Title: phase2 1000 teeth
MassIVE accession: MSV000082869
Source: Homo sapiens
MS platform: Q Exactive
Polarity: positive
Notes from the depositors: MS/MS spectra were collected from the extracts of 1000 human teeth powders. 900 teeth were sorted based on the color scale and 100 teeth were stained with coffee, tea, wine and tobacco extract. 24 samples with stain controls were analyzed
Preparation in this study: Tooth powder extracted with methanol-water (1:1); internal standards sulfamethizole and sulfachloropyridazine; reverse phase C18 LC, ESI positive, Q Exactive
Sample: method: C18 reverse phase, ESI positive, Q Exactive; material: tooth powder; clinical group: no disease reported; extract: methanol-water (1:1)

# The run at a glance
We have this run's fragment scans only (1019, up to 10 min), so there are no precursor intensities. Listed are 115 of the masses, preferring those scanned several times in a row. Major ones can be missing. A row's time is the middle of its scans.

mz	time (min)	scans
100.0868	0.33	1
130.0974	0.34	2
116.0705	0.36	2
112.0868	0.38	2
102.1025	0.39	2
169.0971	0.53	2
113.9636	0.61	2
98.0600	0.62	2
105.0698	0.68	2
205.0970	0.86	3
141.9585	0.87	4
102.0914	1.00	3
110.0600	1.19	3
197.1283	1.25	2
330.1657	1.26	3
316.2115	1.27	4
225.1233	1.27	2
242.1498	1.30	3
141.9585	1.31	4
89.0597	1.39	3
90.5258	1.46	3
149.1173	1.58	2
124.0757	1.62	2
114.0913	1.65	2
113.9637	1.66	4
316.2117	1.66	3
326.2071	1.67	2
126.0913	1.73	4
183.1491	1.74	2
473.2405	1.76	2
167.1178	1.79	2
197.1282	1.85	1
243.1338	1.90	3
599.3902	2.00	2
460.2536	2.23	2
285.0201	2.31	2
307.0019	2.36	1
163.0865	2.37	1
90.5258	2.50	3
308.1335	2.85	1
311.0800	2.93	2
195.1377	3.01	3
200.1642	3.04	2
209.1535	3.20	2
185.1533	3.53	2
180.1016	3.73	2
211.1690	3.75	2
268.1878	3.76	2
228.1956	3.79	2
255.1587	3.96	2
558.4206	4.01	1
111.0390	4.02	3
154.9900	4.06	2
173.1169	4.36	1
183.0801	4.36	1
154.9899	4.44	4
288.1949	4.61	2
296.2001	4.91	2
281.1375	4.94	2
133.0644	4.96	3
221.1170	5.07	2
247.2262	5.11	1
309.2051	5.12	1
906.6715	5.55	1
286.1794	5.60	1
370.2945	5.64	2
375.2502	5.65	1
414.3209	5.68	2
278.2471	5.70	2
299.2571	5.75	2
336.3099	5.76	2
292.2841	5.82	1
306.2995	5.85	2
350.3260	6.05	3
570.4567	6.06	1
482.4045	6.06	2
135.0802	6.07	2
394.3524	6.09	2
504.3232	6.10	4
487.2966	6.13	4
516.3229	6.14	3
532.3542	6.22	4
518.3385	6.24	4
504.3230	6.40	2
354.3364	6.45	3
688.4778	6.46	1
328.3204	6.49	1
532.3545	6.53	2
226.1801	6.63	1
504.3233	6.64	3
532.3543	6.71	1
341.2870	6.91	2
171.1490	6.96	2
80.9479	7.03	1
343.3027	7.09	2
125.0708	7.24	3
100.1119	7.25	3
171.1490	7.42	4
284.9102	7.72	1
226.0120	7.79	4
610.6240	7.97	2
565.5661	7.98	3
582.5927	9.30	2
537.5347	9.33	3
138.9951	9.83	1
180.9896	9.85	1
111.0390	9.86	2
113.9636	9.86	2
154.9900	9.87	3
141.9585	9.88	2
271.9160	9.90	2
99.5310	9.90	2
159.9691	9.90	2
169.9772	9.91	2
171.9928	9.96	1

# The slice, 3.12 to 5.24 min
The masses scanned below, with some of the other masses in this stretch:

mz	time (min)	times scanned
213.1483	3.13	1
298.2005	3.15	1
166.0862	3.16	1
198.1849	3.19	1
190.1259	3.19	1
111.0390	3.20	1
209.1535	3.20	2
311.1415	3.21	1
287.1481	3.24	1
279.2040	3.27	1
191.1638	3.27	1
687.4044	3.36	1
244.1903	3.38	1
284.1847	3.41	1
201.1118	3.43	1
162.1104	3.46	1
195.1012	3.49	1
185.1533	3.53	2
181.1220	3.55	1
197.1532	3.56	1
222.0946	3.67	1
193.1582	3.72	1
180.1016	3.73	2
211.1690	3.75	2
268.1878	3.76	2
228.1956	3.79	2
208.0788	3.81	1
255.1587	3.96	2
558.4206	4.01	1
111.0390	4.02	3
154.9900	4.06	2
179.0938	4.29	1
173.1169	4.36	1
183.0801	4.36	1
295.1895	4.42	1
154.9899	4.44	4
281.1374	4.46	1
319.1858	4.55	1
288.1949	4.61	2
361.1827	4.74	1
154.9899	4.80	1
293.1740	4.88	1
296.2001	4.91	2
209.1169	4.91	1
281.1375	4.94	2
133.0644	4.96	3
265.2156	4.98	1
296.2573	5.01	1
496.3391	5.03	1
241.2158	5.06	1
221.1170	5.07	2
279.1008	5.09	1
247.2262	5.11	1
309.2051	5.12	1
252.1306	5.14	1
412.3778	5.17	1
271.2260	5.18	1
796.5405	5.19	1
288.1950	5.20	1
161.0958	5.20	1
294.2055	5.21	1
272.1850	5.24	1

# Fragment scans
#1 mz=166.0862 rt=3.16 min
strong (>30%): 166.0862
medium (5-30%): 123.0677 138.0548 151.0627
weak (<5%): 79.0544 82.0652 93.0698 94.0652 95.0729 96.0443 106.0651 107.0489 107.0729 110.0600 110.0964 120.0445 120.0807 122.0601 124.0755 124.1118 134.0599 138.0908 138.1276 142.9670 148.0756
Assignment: Likely formula C9H11NO2 ([M+H]+, ion C9H12NO2+).
Peak formulas, by exact mass:
79.0544 C6H7+ (C3H5NO2 lost)
82.0652 C5H8N+ (C4H4O2 lost)
93.0698 C7H9+ (C2H3NO2 lost)
94.0652 C6H8N+ (C3H4O2 lost)
96.0443 C5H6NO+ (C4H6O lost)
106.0651 C7H8N+ (C2H4O2 lost)
107.0489 C7H7O+ (C2H5NO lost)
110.0600 C6H8NO+ (C3H4O lost)
110.0964 C7H12N+ (C2O2 lost)
120.0445 C7H6NO+ (C2H6O lost)
120.0807 C8H10N+ (CH2O2 lost)
122.0601 C7H8NO+ (C2H4O lost)
123.0677 C7H9NO+•
124.0755 C7H10NO+ (C2H2O lost)
134.0599 C8H8NO+ (CH4O lost)
138.0548 C7H8NO2+ (C2H4 lost)
138.0908 C8H12NO+ (CO lost)
148.0756 C9H10NO+ (H2O lost)
151.0627 C8H9NO2+•
166.0862 precursor

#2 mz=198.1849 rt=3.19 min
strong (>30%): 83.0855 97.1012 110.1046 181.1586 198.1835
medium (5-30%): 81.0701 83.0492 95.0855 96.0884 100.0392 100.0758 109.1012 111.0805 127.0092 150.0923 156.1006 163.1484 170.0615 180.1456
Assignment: The ion is C12H24NO+.
Peak formulas, by exact mass:
81.0701 C6H9+
83.0492 C5H7O+
83.0855 C6H11+
95.0855 C7H11+
97.1012 C7H13+
100.0758 C5H10NO+ (C7H14 lost)
109.1012 C8H13+ (C4H11NO lost)
111.0805 C7H11O+ (C5H13N lost)
163.1484 C12H19+ (H2O + NH3 lost)
181.1586 C12H21O+ (NH3 lost)
198.1835 precursor
Candidates, with the chance of each:
Azacyclotridecan-2-one, O=C1CCCCCCCCCCCN1 as [M+H]+, p=29%
12-Aminododecanoic acid, NCCCCCCCCCCCC(=O)O as [M+H-H2O]+, p=7%
4-(2,2,3-trimethylcyclopentyl)butanamide, CC1CCC(CCCC(N)=O)C1(C)C as [M+H]+, p=4%
something else, p=60%

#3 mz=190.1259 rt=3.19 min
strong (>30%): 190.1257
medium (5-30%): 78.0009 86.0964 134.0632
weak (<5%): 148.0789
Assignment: Likely formula C9H19NOS ([M+H]+, ion C9H20NOS+).
Peak formulas, by exact mass:
78.0009 CH4NOS+
86.0964 C5H12N+
134.0632 C5H12NOS+ (C4H8 lost)
148.0789 C6H14NOS+ (C3H6 lost)
190.1257 precursor

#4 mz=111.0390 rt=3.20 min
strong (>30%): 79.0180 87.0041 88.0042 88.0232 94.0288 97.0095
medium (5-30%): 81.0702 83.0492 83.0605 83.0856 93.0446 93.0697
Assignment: No confident match or formula.

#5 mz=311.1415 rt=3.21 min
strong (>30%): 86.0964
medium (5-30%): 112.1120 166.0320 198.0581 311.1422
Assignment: Candidate ion formulas, none certain: C15H23N2O3S+ 0.87. If right, neutral C15H22N2O3S, [M+H]+. If C15H23N2O3S+: fragment formulas: 198.0581 C9H12NO2S+, 166.0320 C8H8NOS+, 112.1120 C7H14N+, 86.0964 C5H12N+.

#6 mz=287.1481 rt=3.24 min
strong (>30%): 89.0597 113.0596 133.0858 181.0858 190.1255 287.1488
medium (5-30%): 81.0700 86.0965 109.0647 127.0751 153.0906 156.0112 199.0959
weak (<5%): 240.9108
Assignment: Best ion formula, uncertain: C14H23O6+. This spectrum alone may not be enough to confirm it.
Peak formulas, by exact mass:
81.0700 C6H9+
89.0597 C4H9O2+
109.0647 C7H9O+
113.0596 C6H9O2+
127.0751 C7H11O2+
133.0858 C6H13O3+
153.0906 C9H13O2+
181.0858 C10H13O3+
199.0959 C10H15O4+ (C4H8O2 lost)
287.1488 precursor

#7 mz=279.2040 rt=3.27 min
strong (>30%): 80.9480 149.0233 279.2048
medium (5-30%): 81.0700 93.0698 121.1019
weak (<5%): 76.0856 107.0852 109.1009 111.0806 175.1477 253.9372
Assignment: The ion is C14H28N2NaO2+. This ion alone may not settle the call.

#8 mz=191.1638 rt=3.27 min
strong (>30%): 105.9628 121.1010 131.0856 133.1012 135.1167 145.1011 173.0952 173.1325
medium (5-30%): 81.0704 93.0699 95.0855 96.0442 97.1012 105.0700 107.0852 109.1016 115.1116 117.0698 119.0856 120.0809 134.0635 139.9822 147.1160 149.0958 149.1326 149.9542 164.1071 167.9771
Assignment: Low-mass fragments fit 115.1116 C7H15O+.

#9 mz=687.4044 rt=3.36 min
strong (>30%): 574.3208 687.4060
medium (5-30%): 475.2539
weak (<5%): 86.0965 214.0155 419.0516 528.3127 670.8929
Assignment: Likely formula C33H56N6O8 ([M+Na]+, ion C33H56N6NaO8+). This scan alone may not settle the call.
Peak formulas, by exact mass:
86.0965 C5H12N+
687.4060 precursor

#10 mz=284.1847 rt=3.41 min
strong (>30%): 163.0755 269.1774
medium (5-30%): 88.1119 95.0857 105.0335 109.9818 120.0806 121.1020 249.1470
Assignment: Best ion formula, uncertain: C15H26NO4+. This scan alone may not settle the call.

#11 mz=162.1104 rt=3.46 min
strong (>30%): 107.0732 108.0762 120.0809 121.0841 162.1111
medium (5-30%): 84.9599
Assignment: The ion is C10H13N2+. What was isolated is the M+1 isotope of that ion.

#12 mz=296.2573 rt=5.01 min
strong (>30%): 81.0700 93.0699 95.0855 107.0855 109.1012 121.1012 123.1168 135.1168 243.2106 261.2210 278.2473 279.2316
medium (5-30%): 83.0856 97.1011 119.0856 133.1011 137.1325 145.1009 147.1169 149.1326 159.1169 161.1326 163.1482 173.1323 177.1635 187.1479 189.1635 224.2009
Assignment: The ion is C18H34NO2+.
Peak formulas, by exact mass:
81.0700 C6H9+
83.0856 C6H11+
93.0699 C7H9+
95.0855 C7H11+
97.1011 C7H13+
107.0855 C8H11+
109.1012 C8H13+
119.0856 C9H11+
121.1012 C9H13+
123.1168 C9H15+
133.1011 C10H13+
135.1168 C10H15+
137.1325 C10H17+
145.1009 C11H13+
147.1169 C11H15+
149.1326 C11H17+
159.1169 C12H15+
161.1326 C12H17+
163.1482 C12H19+
177.1635 C13H21+
224.2009 C14H26NO+ (C4H8O lost)
243.2106 C18H27+ (2 H2O + NH3 lost)
261.2210 C18H29O+ (H2O + NH3 lost)
278.2473 C18H32NO+ (H2O lost)
279.2316 C18H31O2+ (NH3 lost)

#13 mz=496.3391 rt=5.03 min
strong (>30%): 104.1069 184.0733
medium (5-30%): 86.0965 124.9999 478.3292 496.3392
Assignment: Level 3: LPC 16:0 | C24H50NO7P | [M+H]+. Branching and the place of the chain on the backbone are not determined.
Peak formulas, by exact mass:
86.0965 C5H12N+
104.1069 C5H14NO+
124.9999 C2H6O4P+
184.0733 C5H15NO4P+
478.3292 C24H49NO6P+ (H2O lost)
496.3392 precursor

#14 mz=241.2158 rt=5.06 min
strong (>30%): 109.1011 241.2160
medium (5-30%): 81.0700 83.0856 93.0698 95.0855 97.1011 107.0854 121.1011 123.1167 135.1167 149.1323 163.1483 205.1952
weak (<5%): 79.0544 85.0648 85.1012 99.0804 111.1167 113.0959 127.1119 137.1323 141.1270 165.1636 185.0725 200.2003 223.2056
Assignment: The ion is C15H29O2+.
Peak formulas, by exact mass:
79.0544 C6H7+
81.0700 C6H9+
83.0856 C6H11+
85.0648 C5H9O+
85.1012 C6H13+
93.0698 C7H9+
95.0855 C7H11+
97.1011 C7H13+
99.0804 C6H11O+
107.0854 C8H11+
109.1011 C8H13+
111.1167 C8H15+
113.0959 C7H13O+
121.1011 C9H13+
123.1167 C9H15+
127.1119 C8H15O+
137.1323 C10H17+
141.1270 C9H17O+
163.1483 C12H19+
165.1636 C12H21+ (C3H8O2 lost)
205.1952 C15H25+ (2 H2O lost)
223.2056 C15H27O+ (H2O lost)
241.2160 precursor

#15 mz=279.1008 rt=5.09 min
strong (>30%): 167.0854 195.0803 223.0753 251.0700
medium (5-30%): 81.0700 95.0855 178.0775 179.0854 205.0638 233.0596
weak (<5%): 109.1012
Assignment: The ion is C18H15O3+.
Peak formulas, by exact mass:
81.0700 C6H9+
167.0854 C13H11+
179.0854 C14H11+
195.0803 C14H11O+ (C4H4O2 lost)
205.0638 C15H9O+ (C3H6O2 lost)
223.0753 C15H11O2+ (C3H4O lost)
233.0596 C16H9O2+ (C2H6O lost)
251.0700 C16H11O3+ (C2H4 lost)

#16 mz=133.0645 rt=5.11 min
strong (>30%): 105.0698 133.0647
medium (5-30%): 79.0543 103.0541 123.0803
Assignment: The ion is C9H9O+. Class: Benzene and substituted derivatives.
Peak formulas, by exact mass:
79.0543 C6H7+ (C3H2O lost)
103.0541 C8H7+ (CH2O lost)
105.0698 C8H9+ (CO lost)
133.0647 precursor

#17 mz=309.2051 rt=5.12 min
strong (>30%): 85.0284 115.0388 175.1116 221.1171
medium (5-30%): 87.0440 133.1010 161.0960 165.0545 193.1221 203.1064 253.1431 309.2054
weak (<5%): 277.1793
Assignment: The ion is C18H29O4+.
Peak formulas, by exact mass:
85.0284 C4H5O2+
87.0440 C4H7O2+
115.0388 C5H7O3+
133.1010 C10H13+
161.0960 C11H13O+
165.0545 C9H9O3+
175.1116 C12H15O+
193.1221 C12H17O2+
221.1171 C13H17O3+ (C5H12O lost)
253.1431 C14H21O4+ (C4H8 lost)
277.1793 C17H25O3+ (CH4O lost)
309.2054 precursor

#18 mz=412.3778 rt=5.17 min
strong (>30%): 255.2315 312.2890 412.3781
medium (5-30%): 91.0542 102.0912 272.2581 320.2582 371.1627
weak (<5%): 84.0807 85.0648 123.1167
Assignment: Likely formula C25H49NO3 ([M+H]+, ion C25H50NO3+).
Peak formulas, by exact mass:
84.0807 C5H10N+
85.0648 C5H9O+
91.0542 C7H7+
102.0912 C5H12NO+
123.1167 C9H15+
255.2315 C16H31O2+
272.2581 C16H34NO2+
312.2890 C19H38NO2+
412.3781 precursor
Candidates for C25H49NO3 [M+H]+, with the chance of each:
CCCCCCCCCCCCCC(=O)OCCN1C(C)(C)CC(O)CC1(C)C (in silico), p=18%
something else, p=82%

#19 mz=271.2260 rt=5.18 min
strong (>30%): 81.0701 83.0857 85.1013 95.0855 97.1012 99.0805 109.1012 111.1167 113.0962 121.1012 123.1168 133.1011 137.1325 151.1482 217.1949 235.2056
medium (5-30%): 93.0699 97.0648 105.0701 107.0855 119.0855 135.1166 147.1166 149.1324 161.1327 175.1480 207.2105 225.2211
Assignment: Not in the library, but it fragments like 12-Hydroxy lauric acid (O=C(O)CCCCCCCCCCCO) offset by +54.0470 = +C4H6. Ion C16H31O3+, neutral C16H30O3. The formula is firmer than the structure.
Peak formulas, by exact mass:
81.0701 C6H9+
83.0857 C6H11+
85.1013 C6H13+
93.0699 C7H9+
95.0855 C7H11+
97.0648 C6H9O+
97.1012 C7H13+
99.0805 C6H11O+
107.0855 C8H11+
109.1012 C8H13+
111.1167 C8H15+
113.0962 C7H13O+
121.1012 C9H13+
123.1168 C9H15+
133.1011 C10H13+
135.1166 C10H15+
137.1325 C10H17+
147.1166 C11H15+
149.1324 C11H17+
151.1482 C11H19+
175.1480 C13H19+
217.1949 C16H25+ (3 H2O lost)
235.2056 C16H27O+ (2 H2O lost)

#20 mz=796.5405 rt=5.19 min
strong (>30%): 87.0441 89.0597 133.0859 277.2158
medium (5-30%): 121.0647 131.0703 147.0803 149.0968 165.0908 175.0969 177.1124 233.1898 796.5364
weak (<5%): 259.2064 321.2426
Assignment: Likely formula C40H74O14 ([M+NH4]+, ion C40H78NO14+).
Peak formulas, by exact mass:
87.0441 C4H7O2+
89.0597 C4H9O2+
121.0647 C8H9O+
131.0703 C6H11O3+
133.0859 C6H13O3+
147.0803 C10H11O+
149.0968 C10H13O+
165.0908 C10H13O2+
175.0969 C8H15O4+
177.1124 C8H17O4+
233.1898 C16H25O+
259.2064 C18H27O+
277.2158 C18H29O2+
321.2426 C20H33O3+
796.5364 precursor
Candidates for C40H74O14 [M+NH4]+, with the chance of each:
Triton X-100.13, CC(C)(C)CC(C)(C)c1ccc(OCCOCCOCCOCCOCCOCCOCCOCCOCCOCCOCCOCCOCCO)cc1, p=48%
CCCCCCCCc1ccc(OCCOCCOCCOCCOCCOCCOCCOCCOCCOCCOCCOCCOCCO)cc1, p=15%
something else, p=37%

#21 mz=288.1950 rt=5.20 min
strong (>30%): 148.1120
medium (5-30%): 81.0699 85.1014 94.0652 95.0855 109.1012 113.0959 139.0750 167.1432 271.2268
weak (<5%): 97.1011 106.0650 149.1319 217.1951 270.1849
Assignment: Best ion formula, uncertain: C18H26NO2+.
Peak formulas, by exact mass:
81.0699 C6H9+
85.1014 C6H13+
94.0652 C6H8N+
95.0855 C7H11+
97.1011 C7H13+
106.0650 C7H8N+
109.1012 C8H13+
113.0959 C7H13O+
139.0750 C8H11O2+
148.1120 C10H14N+
149.1319 C11H17+
167.1432 C11H19O+
217.1951 C16H25+ (C2HNO2 lost)
270.1849 C18H24NO+ (H2O lost)

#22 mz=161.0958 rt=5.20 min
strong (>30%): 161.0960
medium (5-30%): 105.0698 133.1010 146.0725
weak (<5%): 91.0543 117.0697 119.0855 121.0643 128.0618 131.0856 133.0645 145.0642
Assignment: The ion is C11H13O+.
Peak formulas, by exact mass:
91.0543 C7H7+ (C4H6O lost)
105.0698 C8H9+ (C3H4O lost)
117.0697 C9H9+ (C2H4O lost)
119.0855 C9H11+ (C2H2O lost)
121.0643 C8H9O+ (C3H4 lost)
131.0856 C10H11+ (CH2O lost)
133.0645 C9H9O+ (C2H4 lost)
133.1010 C10H13+ (CO lost)
145.0642 C10H9O+ (CH4 lost)
146.0725 C10H10O+•
161.0960 precursor

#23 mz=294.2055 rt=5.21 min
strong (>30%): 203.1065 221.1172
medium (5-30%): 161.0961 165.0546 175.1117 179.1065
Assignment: The ion is C17H28NO3+.
Peak formulas, by exact mass:
161.0961 C11H13O+
165.0546 C9H9O3+
175.1117 C12H15O+
179.1065 C11H15O2+
221.1172 C13H17O3+ (C4H11N lost)

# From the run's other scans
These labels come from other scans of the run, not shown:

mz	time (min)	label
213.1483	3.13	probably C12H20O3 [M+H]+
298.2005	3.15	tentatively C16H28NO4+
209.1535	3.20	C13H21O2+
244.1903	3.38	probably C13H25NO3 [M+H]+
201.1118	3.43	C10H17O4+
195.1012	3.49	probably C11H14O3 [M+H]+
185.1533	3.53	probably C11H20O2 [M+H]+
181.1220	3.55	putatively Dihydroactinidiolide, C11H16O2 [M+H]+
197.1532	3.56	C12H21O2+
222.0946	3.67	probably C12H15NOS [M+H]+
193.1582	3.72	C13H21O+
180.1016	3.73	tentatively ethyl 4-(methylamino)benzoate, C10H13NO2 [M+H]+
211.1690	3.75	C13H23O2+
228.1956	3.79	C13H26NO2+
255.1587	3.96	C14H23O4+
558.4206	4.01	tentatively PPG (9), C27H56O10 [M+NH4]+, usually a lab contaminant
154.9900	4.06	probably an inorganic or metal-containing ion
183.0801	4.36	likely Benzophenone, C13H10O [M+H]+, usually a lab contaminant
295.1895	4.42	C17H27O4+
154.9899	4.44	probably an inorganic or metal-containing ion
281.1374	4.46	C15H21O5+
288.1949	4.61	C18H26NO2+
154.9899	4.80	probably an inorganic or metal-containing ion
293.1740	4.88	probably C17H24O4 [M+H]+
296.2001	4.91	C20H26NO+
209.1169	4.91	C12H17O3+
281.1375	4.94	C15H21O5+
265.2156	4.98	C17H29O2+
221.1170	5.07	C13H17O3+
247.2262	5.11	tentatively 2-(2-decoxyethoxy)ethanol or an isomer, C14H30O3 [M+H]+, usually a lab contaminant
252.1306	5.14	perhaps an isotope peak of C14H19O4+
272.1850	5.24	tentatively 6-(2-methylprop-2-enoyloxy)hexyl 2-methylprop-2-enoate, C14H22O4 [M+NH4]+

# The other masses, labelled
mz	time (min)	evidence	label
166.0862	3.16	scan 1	probably C9H11NO2 [M+H]+
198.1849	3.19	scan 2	C12H24NO+
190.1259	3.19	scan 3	probably C9H19NOS [M+H]+
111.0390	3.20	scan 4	unlabelled
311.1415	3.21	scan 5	unlabelled
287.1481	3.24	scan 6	tentatively C14H23O6+
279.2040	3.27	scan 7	probably C14H28N2NaO2+
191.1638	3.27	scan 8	unlabelled
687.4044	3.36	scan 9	probably C33H56N6O8 [M+Na]+
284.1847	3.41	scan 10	tentatively C15H26NO4+
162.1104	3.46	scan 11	perhaps an isotope peak of C10H13N2+
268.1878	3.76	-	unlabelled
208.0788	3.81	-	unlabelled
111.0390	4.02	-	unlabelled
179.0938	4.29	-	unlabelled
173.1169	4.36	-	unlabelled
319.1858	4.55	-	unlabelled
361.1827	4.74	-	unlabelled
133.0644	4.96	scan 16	C9H9O+
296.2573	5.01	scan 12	C18H34NO2+
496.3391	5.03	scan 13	LPC 16:0, C24H50NO7P [M+H]+
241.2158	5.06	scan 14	C15H29O2+
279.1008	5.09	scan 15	C18H15O3+
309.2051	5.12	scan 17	C18H29O4+
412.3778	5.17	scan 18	probably C25H49NO3 [M+H]+
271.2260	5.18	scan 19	C16H31O3+
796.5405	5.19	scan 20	probably C40H74O14 [M+NH4]+, in a PEG-type series, so probably a contaminant
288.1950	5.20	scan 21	tentatively C18H26NO2+
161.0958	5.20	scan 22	C11H13O+
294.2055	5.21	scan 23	C17H28NO3+